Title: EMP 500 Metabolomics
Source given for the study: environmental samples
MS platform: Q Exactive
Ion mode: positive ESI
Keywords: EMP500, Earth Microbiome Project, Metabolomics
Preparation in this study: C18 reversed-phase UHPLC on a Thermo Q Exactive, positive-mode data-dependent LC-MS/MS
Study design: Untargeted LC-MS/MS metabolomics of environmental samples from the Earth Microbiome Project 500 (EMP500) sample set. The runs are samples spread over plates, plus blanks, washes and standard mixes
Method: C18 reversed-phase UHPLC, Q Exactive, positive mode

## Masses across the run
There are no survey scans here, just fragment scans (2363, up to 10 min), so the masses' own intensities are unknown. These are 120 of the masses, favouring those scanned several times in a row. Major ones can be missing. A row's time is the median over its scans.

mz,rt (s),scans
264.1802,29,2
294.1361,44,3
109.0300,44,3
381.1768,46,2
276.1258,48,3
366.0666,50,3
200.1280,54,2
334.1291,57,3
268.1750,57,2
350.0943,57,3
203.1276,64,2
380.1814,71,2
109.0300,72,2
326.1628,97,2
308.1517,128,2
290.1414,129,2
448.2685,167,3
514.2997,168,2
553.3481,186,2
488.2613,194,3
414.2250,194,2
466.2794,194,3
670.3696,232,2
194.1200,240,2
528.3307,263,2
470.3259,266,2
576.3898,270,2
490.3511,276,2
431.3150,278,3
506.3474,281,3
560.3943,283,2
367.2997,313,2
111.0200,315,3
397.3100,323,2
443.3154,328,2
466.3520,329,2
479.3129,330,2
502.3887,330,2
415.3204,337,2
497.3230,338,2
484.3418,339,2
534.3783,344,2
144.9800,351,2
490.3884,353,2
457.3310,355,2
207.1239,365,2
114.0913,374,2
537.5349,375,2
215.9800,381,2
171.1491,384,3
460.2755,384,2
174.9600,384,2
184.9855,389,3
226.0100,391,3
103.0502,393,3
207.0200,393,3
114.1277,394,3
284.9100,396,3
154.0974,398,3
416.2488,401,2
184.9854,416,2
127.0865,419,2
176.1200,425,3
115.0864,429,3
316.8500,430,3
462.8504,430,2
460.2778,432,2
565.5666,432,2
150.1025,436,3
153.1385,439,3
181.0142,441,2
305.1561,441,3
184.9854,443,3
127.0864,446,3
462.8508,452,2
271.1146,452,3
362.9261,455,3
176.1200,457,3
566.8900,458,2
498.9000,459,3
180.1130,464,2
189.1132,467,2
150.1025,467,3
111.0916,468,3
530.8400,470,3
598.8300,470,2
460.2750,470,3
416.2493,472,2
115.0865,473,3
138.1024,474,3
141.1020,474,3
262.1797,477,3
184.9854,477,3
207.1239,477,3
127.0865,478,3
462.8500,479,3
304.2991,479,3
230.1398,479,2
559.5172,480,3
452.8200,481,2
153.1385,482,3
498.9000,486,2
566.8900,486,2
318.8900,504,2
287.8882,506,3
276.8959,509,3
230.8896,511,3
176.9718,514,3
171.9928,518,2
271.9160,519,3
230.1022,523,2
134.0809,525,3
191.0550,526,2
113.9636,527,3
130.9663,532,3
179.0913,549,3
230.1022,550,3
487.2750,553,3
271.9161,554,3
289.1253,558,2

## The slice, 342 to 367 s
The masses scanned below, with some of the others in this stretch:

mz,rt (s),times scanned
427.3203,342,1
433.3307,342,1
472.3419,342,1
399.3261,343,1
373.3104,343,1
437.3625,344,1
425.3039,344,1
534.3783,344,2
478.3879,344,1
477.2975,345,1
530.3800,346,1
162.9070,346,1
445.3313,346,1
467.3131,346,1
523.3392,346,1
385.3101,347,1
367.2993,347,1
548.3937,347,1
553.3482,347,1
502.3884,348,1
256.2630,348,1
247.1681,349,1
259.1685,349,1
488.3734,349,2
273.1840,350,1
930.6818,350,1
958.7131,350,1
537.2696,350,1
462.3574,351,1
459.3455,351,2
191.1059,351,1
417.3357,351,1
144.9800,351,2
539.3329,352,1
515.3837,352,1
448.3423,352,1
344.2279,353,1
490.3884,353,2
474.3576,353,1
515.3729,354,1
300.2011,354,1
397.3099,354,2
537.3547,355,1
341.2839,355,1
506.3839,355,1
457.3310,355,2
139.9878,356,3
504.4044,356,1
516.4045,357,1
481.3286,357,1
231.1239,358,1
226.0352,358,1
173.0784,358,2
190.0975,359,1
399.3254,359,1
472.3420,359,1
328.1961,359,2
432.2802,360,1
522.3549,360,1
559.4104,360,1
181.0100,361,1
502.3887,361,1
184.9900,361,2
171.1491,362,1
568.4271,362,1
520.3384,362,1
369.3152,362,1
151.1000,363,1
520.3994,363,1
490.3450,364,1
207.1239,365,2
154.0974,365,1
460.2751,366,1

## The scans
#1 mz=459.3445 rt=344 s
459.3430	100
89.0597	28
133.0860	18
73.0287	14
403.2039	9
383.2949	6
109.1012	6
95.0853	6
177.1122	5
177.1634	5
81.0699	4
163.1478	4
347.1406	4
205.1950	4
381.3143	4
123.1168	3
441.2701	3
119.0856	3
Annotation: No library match. Formula: undetermined. By mass alone: 163.1478 C12H19+, 133.0860 C6H13O3+, 123.1168 C9H15+, 119.0856 C9H11+, 109.1012 C8H13+, 95.0853 C7H11+, 89.0597 C4H9O2+, 81.0699 C6H9+, 73.0287 C3H5O2+. Possible markers: 133.0860 (polyethylene glycol unit), 89.0597 (polyethylene glycol unit).

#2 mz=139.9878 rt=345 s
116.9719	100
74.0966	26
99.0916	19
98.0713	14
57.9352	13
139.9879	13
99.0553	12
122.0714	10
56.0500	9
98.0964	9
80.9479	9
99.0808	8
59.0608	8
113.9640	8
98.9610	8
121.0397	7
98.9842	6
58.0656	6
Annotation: Likely nickel adduct ion: NiC4H6N2+.

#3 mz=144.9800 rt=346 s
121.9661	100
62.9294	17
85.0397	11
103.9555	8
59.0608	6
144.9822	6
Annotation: Likely inorganic or metal-containing ion. This scan alone may not settle the call.

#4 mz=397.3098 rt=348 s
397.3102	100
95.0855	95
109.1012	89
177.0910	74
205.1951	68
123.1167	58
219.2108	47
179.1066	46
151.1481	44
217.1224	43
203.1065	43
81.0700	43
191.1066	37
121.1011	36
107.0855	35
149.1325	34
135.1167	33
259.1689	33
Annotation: The ion is C27H41O2+. Likely class: Prenol lipids.
Peak assignments:
  397.3102 C27H41O2+ (precursor)
  259.1689 C17H23O2+
  219.2108 C16H27+
  217.1224 C14H17O2+
  205.1951 C15H25+
  203.1065 C13H15O2+
  191.1066 C12H15O2+
  179.1066 C11H15O2+
  177.0910 C11H13O2+
  151.1481 C11H19+
  149.1325 C11H17+
  135.1167 C10H15+
  123.1167 C9H15+
  121.1011 C9H13+
  109.1012 C8H13+
  107.0855 C8H11+
  95.0855 C7H11+
  81.0700 C6H9+

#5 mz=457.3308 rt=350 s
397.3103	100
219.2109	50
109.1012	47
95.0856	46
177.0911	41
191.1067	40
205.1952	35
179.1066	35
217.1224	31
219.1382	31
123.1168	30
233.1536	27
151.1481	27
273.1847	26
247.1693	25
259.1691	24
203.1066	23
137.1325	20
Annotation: C29H45O4+; most likely C29H44O4 as [M+H]+. No structure assigned.
Peak assignments:
  397.3103 C27H41O2+ (C2H4O2 lost)
  273.1847 C18H25O2+
  259.1691 C17H23O2+
  247.1693 C16H23O2+
  233.1536 C15H21O2+
  219.2109 C16H27+
  219.1382 C14H19O2+
  217.1224 C14H17O2+
  205.1952 C15H25+
  203.1066 C13H15O2+
  191.1067 C12H15O2+
  179.1066 C11H15O2+
  177.0911 C11H13O2+
  151.1481 C11H19+
  137.1325 C10H17+
  123.1168 C9H15+
  109.1012 C8H13+
  95.0856 C7H11+

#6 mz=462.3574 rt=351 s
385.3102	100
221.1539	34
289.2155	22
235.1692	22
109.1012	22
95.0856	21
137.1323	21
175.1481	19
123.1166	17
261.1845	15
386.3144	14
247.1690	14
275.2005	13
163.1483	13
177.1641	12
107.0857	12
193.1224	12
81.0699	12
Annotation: The ion is C28H48NO4+.
Peak assignments:
  385.3102 C26H41O2+ (C2H7NO2 lost)
  289.2155 C19H29O2+
  275.2005 C18H27O2+
  261.1845 C17H25O2+
  247.1690 C16H23O2+
  235.1692 C15H23O2+
  221.1539 C14H21O2+
  193.1224 C12H17O2+
  177.1641 C13H21+
  175.1481 C13H19+
  163.1483 C12H19+
  137.1323 C10H17+
  123.1166 C9H15+
  109.1012 C8H13+
  107.0857 C8H11+
  95.0856 C7H11+
  81.0699 C6H9+
Candidates for C28H44O4 [M+NH4]+, with the chance of each:
  CC(=O)OC1CCC2(C)C(CCC3(C)C2CCC2C4CCCC4(C(=O)O)CCC23C)C1C 0.04
  COC(=O)C12CCCC1C1CCC3C4(C)CCC(OC(C)=O)C(C)C4CCC3(C)C1CC2 0.04
  CC(=O)OC1CCC2(C)C(CCC3(C)C4CCC5(C(=O)O)CCCC5C4CCC32)C1(C)C 0.03
  none of these 0.89

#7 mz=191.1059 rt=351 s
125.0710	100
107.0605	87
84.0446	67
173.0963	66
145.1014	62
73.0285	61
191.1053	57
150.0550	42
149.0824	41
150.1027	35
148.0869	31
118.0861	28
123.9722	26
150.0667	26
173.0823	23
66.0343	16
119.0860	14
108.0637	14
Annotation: Tentative composition C12H15O2+.

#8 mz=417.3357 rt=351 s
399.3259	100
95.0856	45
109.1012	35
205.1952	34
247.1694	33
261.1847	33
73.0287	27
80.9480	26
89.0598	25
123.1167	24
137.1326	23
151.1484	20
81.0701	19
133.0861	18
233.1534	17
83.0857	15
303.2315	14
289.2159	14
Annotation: C27H45O3+; most likely C27H44O3 as [M+H]+. No structure assigned.
Peak assignments:
  399.3259 C27H43O2+ (H2O lost)
  303.2315 C20H31O2+
  289.2159 C19H29O2+
  261.1847 C17H25O2+
  247.1694 C16H23O2+
  233.1534 C15H21O2+
  205.1952 C15H25+
  151.1484 C11H19+
  137.1326 C10H17+
  123.1167 C9H15+
  109.1012 C8H13+
  95.0856 C7H11+
  83.0857 C6H11+
  81.0701 C6H9+
  73.0287 C3H5O2+

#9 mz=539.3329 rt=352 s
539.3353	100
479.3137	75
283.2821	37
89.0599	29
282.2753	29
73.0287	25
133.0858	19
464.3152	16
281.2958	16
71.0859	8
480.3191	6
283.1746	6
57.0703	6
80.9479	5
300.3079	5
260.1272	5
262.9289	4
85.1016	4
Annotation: Tentatively Fusidic acid, CC(=O)OC1CC2(C)C(CC(O)C3C4(C)CCC(O)C(C)C4CCC32C)C1=C(CCC=C(C)C)C(=O)O (C31H48O6, [M+Na]+). This scan alone may not settle the call.
Peak assignments:
  539.3353 C31H48NaO6+ (precursor)
  479.3137 C29H44NaO4+ (C2H4O2 lost)
  464.3152 C27H44O6+•
  85.1016 C6H13+
  73.0287 C3H5O2+
  71.0859 C5H11+
  57.0703 C4H9+
Candidates for C31H48O6 [M+Na]+, with the chance of each:
  Fusidic acid, CC(=O)OC1CC2(C)C(CC(O)C3C4(C)CCC(O)C(C)C4CCC32C)C1=C(CCC=C(C)C)C(=O)O 0.64
  none of these 0.36

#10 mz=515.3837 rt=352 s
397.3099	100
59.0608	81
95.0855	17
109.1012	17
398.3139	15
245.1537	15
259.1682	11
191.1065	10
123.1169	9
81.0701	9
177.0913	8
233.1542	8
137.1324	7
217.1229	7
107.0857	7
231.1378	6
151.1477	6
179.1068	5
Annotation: Tentative composition C31H51N2O4+. Another ion of the same compound would help confirm this.
Peak assignments:
  397.3099 C27H41O2+
  259.1682 C17H23O2+
  245.1537 C16H21O2+
  233.1542 C15H21O2+
  231.1378 C15H19O2+
  217.1229 C14H17O2+
  191.1065 C12H15O2+
  179.1068 C11H15O2+
  177.0913 C11H13O2+
  151.1477 C11H19+
  137.1324 C10H17+
  123.1169 C9H15+
  109.1012 C8H13+
  107.0857 C8H11+
  95.0855 C7H11+
  81.0701 C6H9+
  59.0608 C2H7N2+

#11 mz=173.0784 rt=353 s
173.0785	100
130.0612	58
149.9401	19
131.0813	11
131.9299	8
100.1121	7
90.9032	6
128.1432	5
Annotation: Tentative composition C6H14NaO4+. Another ion of the same compound would help confirm this.

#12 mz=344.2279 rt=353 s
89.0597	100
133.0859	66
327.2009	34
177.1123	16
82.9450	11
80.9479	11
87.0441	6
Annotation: [M+NH4]+ of C14H30O8: heptaethylene glycol, OCCOCCOCCOCCOCCOCCOCCO. Likely class: Organooxygen compounds.
Peak assignments:
  327.2009 C14H31O8+ (NH3 lost)
  177.1123 C8H17O4+ (piece *CCOCCOCCOCCO)
  133.0859 C6H13O3+ (piece *CCOCCOCCO)
  89.0597 C4H9O2+ (piece *CCOCCO)
  87.0441 C4H7O2+
Candidates for C14H30O8 [M+NH4]+, with the chance of each:
  heptaethylene glycol, OCCOCCOCCOCCOCCOCCOCCO 0.96
  none of these 0.04

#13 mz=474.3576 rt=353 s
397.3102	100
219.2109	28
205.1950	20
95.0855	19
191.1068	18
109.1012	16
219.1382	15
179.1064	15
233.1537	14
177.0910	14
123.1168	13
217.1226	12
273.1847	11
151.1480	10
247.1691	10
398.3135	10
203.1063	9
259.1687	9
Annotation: Elutes with scan 5, and together they fit one molecule, C29H44O4, as [M+H]+ there and [M+NH4]+ here. The ion is then C29H48NO4+.
Peak assignments:
  397.3102 C27H41O2+ (C2H7NO2 lost)
  273.1847 C18H25O2+
  259.1687 C17H23O2+
  247.1691 C16H23O2+
  233.1537 C15H21O2+
  219.2109 C16H27+
  219.1382 C14H19O2+
  217.1226 C14H17O2+
  205.1950 C15H25+
  203.1063 C13H15O2+
  191.1068 C12H15O2+
  179.1064 C11H15O2+
  177.0910 C11H13O2+
  151.1480 C11H19+
  123.1168 C9H15+
  109.1012 C8H13+
  95.0855 C7H11+

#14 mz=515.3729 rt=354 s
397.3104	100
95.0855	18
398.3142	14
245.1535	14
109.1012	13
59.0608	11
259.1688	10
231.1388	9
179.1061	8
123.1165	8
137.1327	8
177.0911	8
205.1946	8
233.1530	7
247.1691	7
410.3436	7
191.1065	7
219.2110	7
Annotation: [M+H]+ of C32H50O5; a weak lead is CCC(O)CC(=O)OC1CC2C3(C)CCCC(C)(CC)C3CCC2(C)C2CCC3=C(C(=O)OC3C)C12C or something close to it.
Peak assignments:
  397.3104 C27H41O2+
  259.1688 C17H23O2+
  247.1691 C16H23O2+
  245.1535 C16H21O2+
  233.1530 C15H21O2+
  231.1388 C15H19O2+
  219.2110 C16H27+
  205.1946 C15H25+
  191.1065 C12H15O2+
  179.1061 C11H15O2+
  177.0911 C11H13O2+
  137.1327 C10H17+
  123.1165 C9H15+
  109.1012 C8H13+
  95.0855 C7H11+
Candidates for C32H50O5 [M+H]+, with the chance of each:
  CCC(O)CC(=O)OC1CC2C3(C)CCCC(C)(CC)C3CCC2(C)C2CCC3=C(C(=O)OC3C)C12C 0.26
  none of these 0.74

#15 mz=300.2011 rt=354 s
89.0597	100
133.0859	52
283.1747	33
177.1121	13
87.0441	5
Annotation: [M+NH4]+ of C12H26O7: Hexaethylene glycol, OCCOCCOCCOCCOCCOCCO. Likely class: Organooxygen compounds.
Peak assignments:
  283.1747 C12H27O7+ (NH3 lost)
  133.0859 C6H13O3+ (piece *CCOCCOCCO)
  89.0597 C4H9O2+ (piece *CCOCCO)
  87.0441 C4H7O2+
Candidates for C12H26O7 [M+NH4]+, with the chance of each:
  Hexaethylene glycol, OCCOCCOCCOCCOCCOCCO 0.94
  none of these 0.06

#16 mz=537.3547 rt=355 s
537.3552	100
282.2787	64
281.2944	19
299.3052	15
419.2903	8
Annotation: Elutes with scan 14, and together they fit one molecule, C32H50O5, as [M+H]+ there and [M+Na]+ here. So this ion is probably C32H50NaO5+.

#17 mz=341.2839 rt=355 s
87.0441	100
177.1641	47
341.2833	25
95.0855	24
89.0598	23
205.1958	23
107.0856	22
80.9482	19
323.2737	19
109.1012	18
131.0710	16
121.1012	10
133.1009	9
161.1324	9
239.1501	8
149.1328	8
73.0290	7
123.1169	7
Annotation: The ion is C24H37O+. This scan alone may not settle the call.
Peak assignments:
  341.2833 C24H37O+ (precursor)
  323.2737 C24H35+ (H2O lost)
  205.1958 C15H25+
  177.1641 C13H21+
  161.1324 C12H17+
  149.1328 C11H17+
  133.1009 C10H13+
  123.1169 C9H15+
  121.1012 C9H13+
  109.1012 C8H13+
  107.0856 C8H11+
  95.0855 C7H11+

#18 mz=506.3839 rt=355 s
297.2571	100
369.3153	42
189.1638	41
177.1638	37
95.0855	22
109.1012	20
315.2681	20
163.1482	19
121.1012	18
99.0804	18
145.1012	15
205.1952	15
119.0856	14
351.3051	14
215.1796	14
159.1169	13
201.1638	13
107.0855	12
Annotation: C30H52NO5+; most likely C30H48O5 as [M+NH4]+. No structure assigned.
Peak assignments:
  369.3153 C26H41O+
  315.2681 C22H35O+
  297.2571 C22H33+
  215.1796 C16H23+
  205.1952 C15H25+
  201.1638 C15H21+
  189.1638 C14H21+
  177.1638 C13H21+
  163.1482 C12H19+
  159.1169 C12H15+
  145.1012 C11H13+
  121.1012 C9H13+
  119.0856 C9H11+
  109.1012 C8H13+
  107.0855 C8H11+
  99.0804 C6H11O+
  95.0855 C7H11+

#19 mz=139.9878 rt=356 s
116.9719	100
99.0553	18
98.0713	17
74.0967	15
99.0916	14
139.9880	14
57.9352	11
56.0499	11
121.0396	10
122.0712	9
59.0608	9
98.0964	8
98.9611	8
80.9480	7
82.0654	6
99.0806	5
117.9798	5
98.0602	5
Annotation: Likely nickel adduct ion: NiC4H6N2+.

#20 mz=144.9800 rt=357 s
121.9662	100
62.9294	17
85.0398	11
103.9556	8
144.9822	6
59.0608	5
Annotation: Likely inorganic or metal-containing ion. This scan alone may not settle the call.

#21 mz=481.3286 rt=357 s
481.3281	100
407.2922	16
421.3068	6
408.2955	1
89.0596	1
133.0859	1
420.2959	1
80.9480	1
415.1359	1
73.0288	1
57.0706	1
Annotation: C29H46NaO4+; most likely C29H46O4 as [M+Na]+. No structure assigned. Another ion of the same compound would help confirm this.
Peak assignments:
  481.3281 C29H46NaO4+ (precursor)
  421.3068 C27H42NaO2+ (C2H4O2 lost)
  407.2922 C26H40NaO2+ (C3H6O2 lost)
  73.0288 C3H5O2+
  57.0706 C4H9+

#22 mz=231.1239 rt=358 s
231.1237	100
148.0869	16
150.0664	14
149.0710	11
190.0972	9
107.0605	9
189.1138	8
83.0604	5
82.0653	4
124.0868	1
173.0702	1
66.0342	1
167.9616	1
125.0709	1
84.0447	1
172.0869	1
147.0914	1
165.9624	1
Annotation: The ion is C12H15N4O+.
Peak assignments:
  231.1237 C12H15N4O+ (precursor)
  190.0972 C10H12N3O+ (C2H3N lost)
  189.1138 C10H13N4+ (C2H2O lost)
  173.0702 C10H9N2O+ (C2H6N2 lost)
  172.0869 C10H10N3+ (C2H5NO lost)
  150.0664 C7H8N3O+ (C5H7N lost)
  149.0710 C8H9N2O+ (C4H6N2 lost)
  148.0869 C8H10N3+ (C4H5NO lost)
  147.0914 C9H11N2+ (C3H4N2O lost)
  125.0709 C6H9N2O+
  124.0868 C6H10N3+
  107.0605 C6H7N2+
  84.0447 C4H6NO+
  83.0604 C4H7N2+
  82.0653 C5H8N+
  66.0342 C4H4N+

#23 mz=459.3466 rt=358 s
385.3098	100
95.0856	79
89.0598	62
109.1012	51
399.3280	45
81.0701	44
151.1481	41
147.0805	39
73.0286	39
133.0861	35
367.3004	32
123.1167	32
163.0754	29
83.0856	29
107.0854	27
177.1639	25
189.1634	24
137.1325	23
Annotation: C29H47O4+; most likely C29H46O4 as [M+H]+. No structure assigned.
Peak assignments:
  385.3098 C26H41O2+ (C3H6O2 lost)
  367.3004 C26H39O+ (C3H8O3 lost)
  189.1634 C14H21+
  177.1639 C13H21+
  163.0754 C10H11O2+
  151.1481 C11H19+
  147.0805 C10H11O+
  137.1325 C10H17+
  123.1167 C9H15+
  109.1012 C8H13+
  107.0854 C8H11+
  95.0856 C7H11+
  83.0856 C6H11+
  81.0701 C6H9+
  73.0286 C3H5O2+
Candidates for C29H46O4 [M+H]+, with the chance of each:
  CCC1(C)CCCC2(C)C1CCC1(C)C2CC(OC(C)=O)C2(C)C3C(=CCC12)C(C)OC3O (in silico) 0.10
  CCC1(C)CCCC2(C)C1CCC1(C)C2CC(OC(C)=O)C2(C)C3C(=CCC12)COC3OC (in silico) 0.06
  none of these 0.84

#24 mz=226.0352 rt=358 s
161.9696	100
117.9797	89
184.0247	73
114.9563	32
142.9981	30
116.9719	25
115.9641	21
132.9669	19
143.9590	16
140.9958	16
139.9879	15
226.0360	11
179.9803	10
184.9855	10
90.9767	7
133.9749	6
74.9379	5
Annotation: Likely inorganic or metal-containing ion. This scan alone may not settle the call.

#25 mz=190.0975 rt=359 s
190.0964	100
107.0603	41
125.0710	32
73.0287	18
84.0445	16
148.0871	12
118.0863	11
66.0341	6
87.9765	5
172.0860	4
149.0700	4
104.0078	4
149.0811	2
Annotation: C10H12N3O+; most likely C10H11N3O as [M+H]+. No structure assigned.
Peak assignments:
  190.0964 C10H12N3O+ (precursor)
  172.0860 C10H10N3+ (H2O lost)
  149.0700 C8H9N2O+ (C2H3N lost)
  148.0871 C8H10N3+ (C2H2O lost)
  125.0710 C6H9N2O+ (C4H3N lost)
  107.0603 C6H7N2+ (C4H5NO lost)
  84.0445 C4H6NO+
  66.0341 C4H4N+
Candidates for C10H11N3O [M+H]+, with the chance of each:
  Cc1cc(C)n2c(=O)cc(C)nc2n1 (in silico) 0.12
  none of these 0.88

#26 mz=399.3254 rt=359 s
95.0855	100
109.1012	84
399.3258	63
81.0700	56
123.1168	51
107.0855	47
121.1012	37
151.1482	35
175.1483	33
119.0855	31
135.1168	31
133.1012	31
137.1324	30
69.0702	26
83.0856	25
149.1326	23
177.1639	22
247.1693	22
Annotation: The ion is C27H43O2+. Possibly formed in the source.
Peak assignments:
  399.3258 C27H43O2+ (precursor)
  247.1693 C16H23O2+
  177.1639 C13H21+
  175.1483 C13H19+
  151.1482 C11H19+
  149.1326 C11H17+
  137.1324 C10H17+
  135.1168 C10H15+
  133.1012 C10H13+
  123.1168 C9H15+
  121.1012 C9H13+
  119.0855 C9H11+
  109.1012 C8H13+
  107.0855 C8H11+
  95.0855 C7H11+
  83.0856 C6H11+
  81.0700 C6H9+
  69.0702 C5H9+

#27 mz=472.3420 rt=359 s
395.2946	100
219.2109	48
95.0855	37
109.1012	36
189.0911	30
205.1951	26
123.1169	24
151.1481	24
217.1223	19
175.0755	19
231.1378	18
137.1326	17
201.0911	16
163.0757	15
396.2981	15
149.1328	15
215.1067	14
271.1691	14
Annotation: C29H46NO4+; most likely C29H42O4 as [M+NH4]+. No structure assigned.
Peak assignments:
  395.2946 C27H39O2+ (C2H7NO2 lost)
  271.1691 C18H23O2+
  231.1378 C15H19O2+
  219.2109 C16H27+
  217.1223 C14H17O2+
  215.1067 C14H15O2+
  205.1951 C15H25+
  201.0911 C13H13O2+
  189.0911 C12H13O2+
  175.0755 C11H11O2+
  163.0757 C10H11O2+
  151.1481 C11H19+
  149.1328 C11H17+
  137.1326 C10H17+
  123.1169 C9H15+
  109.1012 C8H13+
  95.0855 C7H11+

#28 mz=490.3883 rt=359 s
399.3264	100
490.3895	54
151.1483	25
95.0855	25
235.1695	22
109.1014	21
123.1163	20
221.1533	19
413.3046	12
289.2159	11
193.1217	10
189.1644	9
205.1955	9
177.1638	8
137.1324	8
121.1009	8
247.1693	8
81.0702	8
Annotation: C30H52NO4+; most likely C30H48O4 as [M+NH4]+. No structure assigned.
Peak assignments:
  490.3895 C30H52NO4+ (precursor)
  413.3046 C27H41O3+
  399.3264 C27H43O2+ (C3H9NO2 lost)
  289.2159 C19H29O2+
  247.1693 C16H23O2+
  235.1695 C15H23O2+
  221.1533 C14H21O2+
  205.1955 C15H25+
  193.1217 C12H17O2+
  189.1644 C14H21+
  177.1638 C13H21+
  151.1483 C11H19+
  137.1324 C10H17+
  123.1163 C9H15+
  121.1009 C9H13+
  109.1014 C8H13+
  95.0855 C7H11+
  81.0702 C6H9+
Candidates for C30H48O4 [M+NH4]+, with the chance of each:
  CCC(=O)OC1CC2C3(C)CCCC(C)(CC)C3CCC2(C)C2CCC3C(C)OC(=O)C3C12C (in silico) 0.12
  none of these 0.88

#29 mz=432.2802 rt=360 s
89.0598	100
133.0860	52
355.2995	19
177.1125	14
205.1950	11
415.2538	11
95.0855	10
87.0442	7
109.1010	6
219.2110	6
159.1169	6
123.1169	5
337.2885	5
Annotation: Likely Nonaethylene glycol, OCCOCCOCCOCCOCCOCCOCCOCCOCCO (C18H38O10, [M+NH4]+).
Peak assignments:
  415.2538 C18H39O10+ (NH3 lost)
  219.2110 C16H27+
  205.1950 C15H25+
  177.1125 C8H17O4+ (piece *CCOCCOCCOCCO)
  159.1169 C12H15+
  133.0860 C6H13O3+ (piece *CCOCCOCCO)
  123.1169 C9H15+
  109.1010 C8H13+
  95.0855 C7H11+
  89.0598 C4H9O2+ (piece *CCOCCO)
  87.0442 C4H7O2+
Candidates for C18H38O10 [M+NH4]+, with the chance of each:
  Nonaethylene glycol, OCCOCCOCCOCCOCCOCCOCCOCCOCCO 0.83
  none of these 0.17

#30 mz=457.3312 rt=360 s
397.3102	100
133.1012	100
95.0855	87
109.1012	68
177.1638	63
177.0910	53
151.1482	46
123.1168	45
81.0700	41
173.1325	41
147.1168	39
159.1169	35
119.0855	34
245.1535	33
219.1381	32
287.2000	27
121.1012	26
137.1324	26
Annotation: The ion is C29H45O4+.
Peak assignments:
  397.3102 C27H41O2+ (C2H4O2 lost)
  287.2000 C19H27O2+
  245.1535 C16H21O2+
  219.1381 C14H19O2+
  177.1638 C13H21+
  177.0910 C11H13O2+
  173.1325 C13H17+
  159.1169 C12H15+
  151.1482 C11H19+
  147.1168 C11H15+
  137.1324 C10H17+
  133.1012 C10H13+
  123.1168 C9H15+
  121.1012 C9H13+
  119.0855 C9H11+
  109.1012 C8H13+
  95.0855 C7H11+
  81.0700 C6H9+

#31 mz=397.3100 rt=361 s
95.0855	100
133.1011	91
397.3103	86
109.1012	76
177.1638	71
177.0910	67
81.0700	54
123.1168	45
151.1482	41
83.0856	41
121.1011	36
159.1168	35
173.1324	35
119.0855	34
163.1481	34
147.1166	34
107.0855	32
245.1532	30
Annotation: The ion is C27H41O2+.
Peak assignments:
  397.3103 C27H41O2+ (precursor)
  245.1532 C16H21O2+
  177.1638 C13H21+
  177.0910 C11H13O2+
  173.1324 C13H17+
  163.1481 C12H19+
  159.1168 C12H15+
  151.1482 C11H19+
  147.1166 C11H15+
  133.1011 C10H13+
  123.1168 C9H15+
  121.1011 C9H13+
  119.0855 C9H11+
  109.1012 C8H13+
  107.0855 C8H11+
  95.0855 C7H11+
  83.0856 C6H11+
  81.0700 C6H9+

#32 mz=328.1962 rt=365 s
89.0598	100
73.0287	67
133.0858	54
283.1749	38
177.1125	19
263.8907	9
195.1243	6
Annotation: Likely O=COCCOCCOCCOCCOCCOCCO (C13H26O8, [M+NH4]+). Likely class: Carboxylic acids and derivatives.
Peak assignments:
  283.1749 C12H27O7+ (CH3NO lost)
  177.1125 C8H17O4+ (piece *CCOCCOCCOCCO)
  133.0858 C6H13O3+ (piece *CCOCCOCCO)
  89.0598 C4H9O2+ (piece *CCOCCO)
  73.0287 C3H5O2+
Candidates for C13H26O8 [M+NH4]+, with the chance of each:
  O=COCCOCCOCCOCCOCCOCCO 0.75
  none of these 0.25

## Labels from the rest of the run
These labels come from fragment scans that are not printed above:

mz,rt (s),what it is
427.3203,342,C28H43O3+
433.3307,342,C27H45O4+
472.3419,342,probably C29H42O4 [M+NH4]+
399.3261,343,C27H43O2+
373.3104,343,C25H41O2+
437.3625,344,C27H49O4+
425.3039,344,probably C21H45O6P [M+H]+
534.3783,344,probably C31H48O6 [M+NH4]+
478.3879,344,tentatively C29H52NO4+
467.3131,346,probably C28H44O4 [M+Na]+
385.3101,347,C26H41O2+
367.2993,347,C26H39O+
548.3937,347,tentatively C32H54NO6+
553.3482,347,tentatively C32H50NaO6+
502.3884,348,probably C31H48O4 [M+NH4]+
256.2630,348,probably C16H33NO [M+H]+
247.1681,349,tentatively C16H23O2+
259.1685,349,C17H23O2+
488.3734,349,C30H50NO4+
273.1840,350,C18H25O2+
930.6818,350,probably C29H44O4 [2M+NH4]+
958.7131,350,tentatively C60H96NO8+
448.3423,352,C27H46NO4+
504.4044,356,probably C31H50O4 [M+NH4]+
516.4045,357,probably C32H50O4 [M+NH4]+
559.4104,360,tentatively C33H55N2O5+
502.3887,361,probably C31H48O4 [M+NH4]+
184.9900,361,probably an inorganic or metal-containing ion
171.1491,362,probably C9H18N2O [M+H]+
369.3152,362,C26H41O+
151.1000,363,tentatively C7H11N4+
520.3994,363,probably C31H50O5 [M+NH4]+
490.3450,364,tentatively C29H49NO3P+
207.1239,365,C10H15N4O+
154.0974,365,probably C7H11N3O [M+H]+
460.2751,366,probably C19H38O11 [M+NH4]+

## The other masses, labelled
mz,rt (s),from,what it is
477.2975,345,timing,probably [M+Na]+ of the molecule that gives 472.3419 (C29H42O4)
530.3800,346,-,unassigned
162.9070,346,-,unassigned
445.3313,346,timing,probably [M+H]+ of the molecule that gives 467.3131 (C28H44O4)
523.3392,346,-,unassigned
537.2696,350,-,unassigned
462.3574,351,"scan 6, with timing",probably [M+NH4]+ of the molecule that gives 467.3131 (C28H44O4)
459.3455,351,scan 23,probably C29H46O4 [M+H]+
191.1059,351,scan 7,tentatively C12H15O2+
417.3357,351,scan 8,probably C27H44O3 [M+H]+
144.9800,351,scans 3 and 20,probably an inorganic or metal-containing ion
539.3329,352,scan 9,"tentatively Fusidic acid, C31H48O6 [M+Na]+"
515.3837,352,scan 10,tentatively C31H51N2O4+
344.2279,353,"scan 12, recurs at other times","heptaethylene glycol, C14H30O8 [M+NH4]+, usually a lab contaminant (perhaps background, or a peak's tail)"
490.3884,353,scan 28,probably C30H48O4 [M+NH4]+
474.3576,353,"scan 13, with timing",probably [M+NH4]+ of the molecule that gives 457.3310 (C29H44O4)
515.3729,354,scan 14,"tentatively CCC(O)CC(=O)OC1CC2C3(C)CCCC(C)(CC)C3CCC2(C)C2CCC3=C(C(=O)OC3C)C12C or an isomer, C32H50O5 [M+H]+"
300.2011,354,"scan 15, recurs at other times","Hexaethylene glycol, C12H26O7 [M+NH4]+, usually a lab contaminant (perhaps background, or a peak's tail)"
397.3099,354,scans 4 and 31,C27H41O2+
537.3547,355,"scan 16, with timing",probably [M+Na]+ of the molecule that gives 515.3729 (C32H50O5)
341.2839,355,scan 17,probably C24H37O+
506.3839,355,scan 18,probably C30H48O5 [M+NH4]+
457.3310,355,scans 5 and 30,probably C29H44O4 [M+H]+
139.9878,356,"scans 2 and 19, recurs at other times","probably a nickel adduct ion (perhaps background, or a peak's tail)"
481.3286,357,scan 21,probably C29H46O4 [M+Na]+
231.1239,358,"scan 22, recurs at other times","C12H15N4O+ (perhaps background, or a peak's tail)"
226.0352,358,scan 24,probably an inorganic or metal-containing ion
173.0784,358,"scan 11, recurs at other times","tentatively C6H14NaO4+ (perhaps background, or a peak's tail)"
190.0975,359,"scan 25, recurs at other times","probably C10H11N3O [M+H]+ (perhaps background, or a peak's tail)"
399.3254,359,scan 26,C27H43O2+
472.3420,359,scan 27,probably C29H42O4 [M+NH4]+
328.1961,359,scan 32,"likely O=COCCOCCOCCOCCOCCOCCO, C13H26O8 [M+NH4]+, usually a lab contaminant"
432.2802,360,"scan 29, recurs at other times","likely Nonaethylene glycol, C18H38O10 [M+NH4]+, usually a lab contaminant (perhaps background, or a peak's tail)"
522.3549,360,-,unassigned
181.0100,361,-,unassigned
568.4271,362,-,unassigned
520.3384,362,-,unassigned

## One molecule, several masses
- At 342 s, 2 masses probably come from one molecule, C29H42O4: 472.3419 [M+NH4]+ and 477.2975 [M+Na]+.
- At 346 s, 3 masses probably come from one molecule, C28H44O4: 467.3131 [M+Na]+, 445.3313 [M+H]+ and 462.3574 [M+NH4]+.
- At 354 s, 2 masses probably come from one molecule, tentatively CCC(O)CC(=O)OC1CC2C3(C)CCCC(C)(CC)C3CCC2(C)C2CCC3=C(C(=O)OC3C)C12C or an isomer (C32H50O5): 515.3729 [M+H]+ and 537.3547 [M+Na]+.
- At 355 s, 2 masses probably come from one molecule, C29H44O4: 457.3310 [M+H]+ and 474.3576 [M+NH4]+.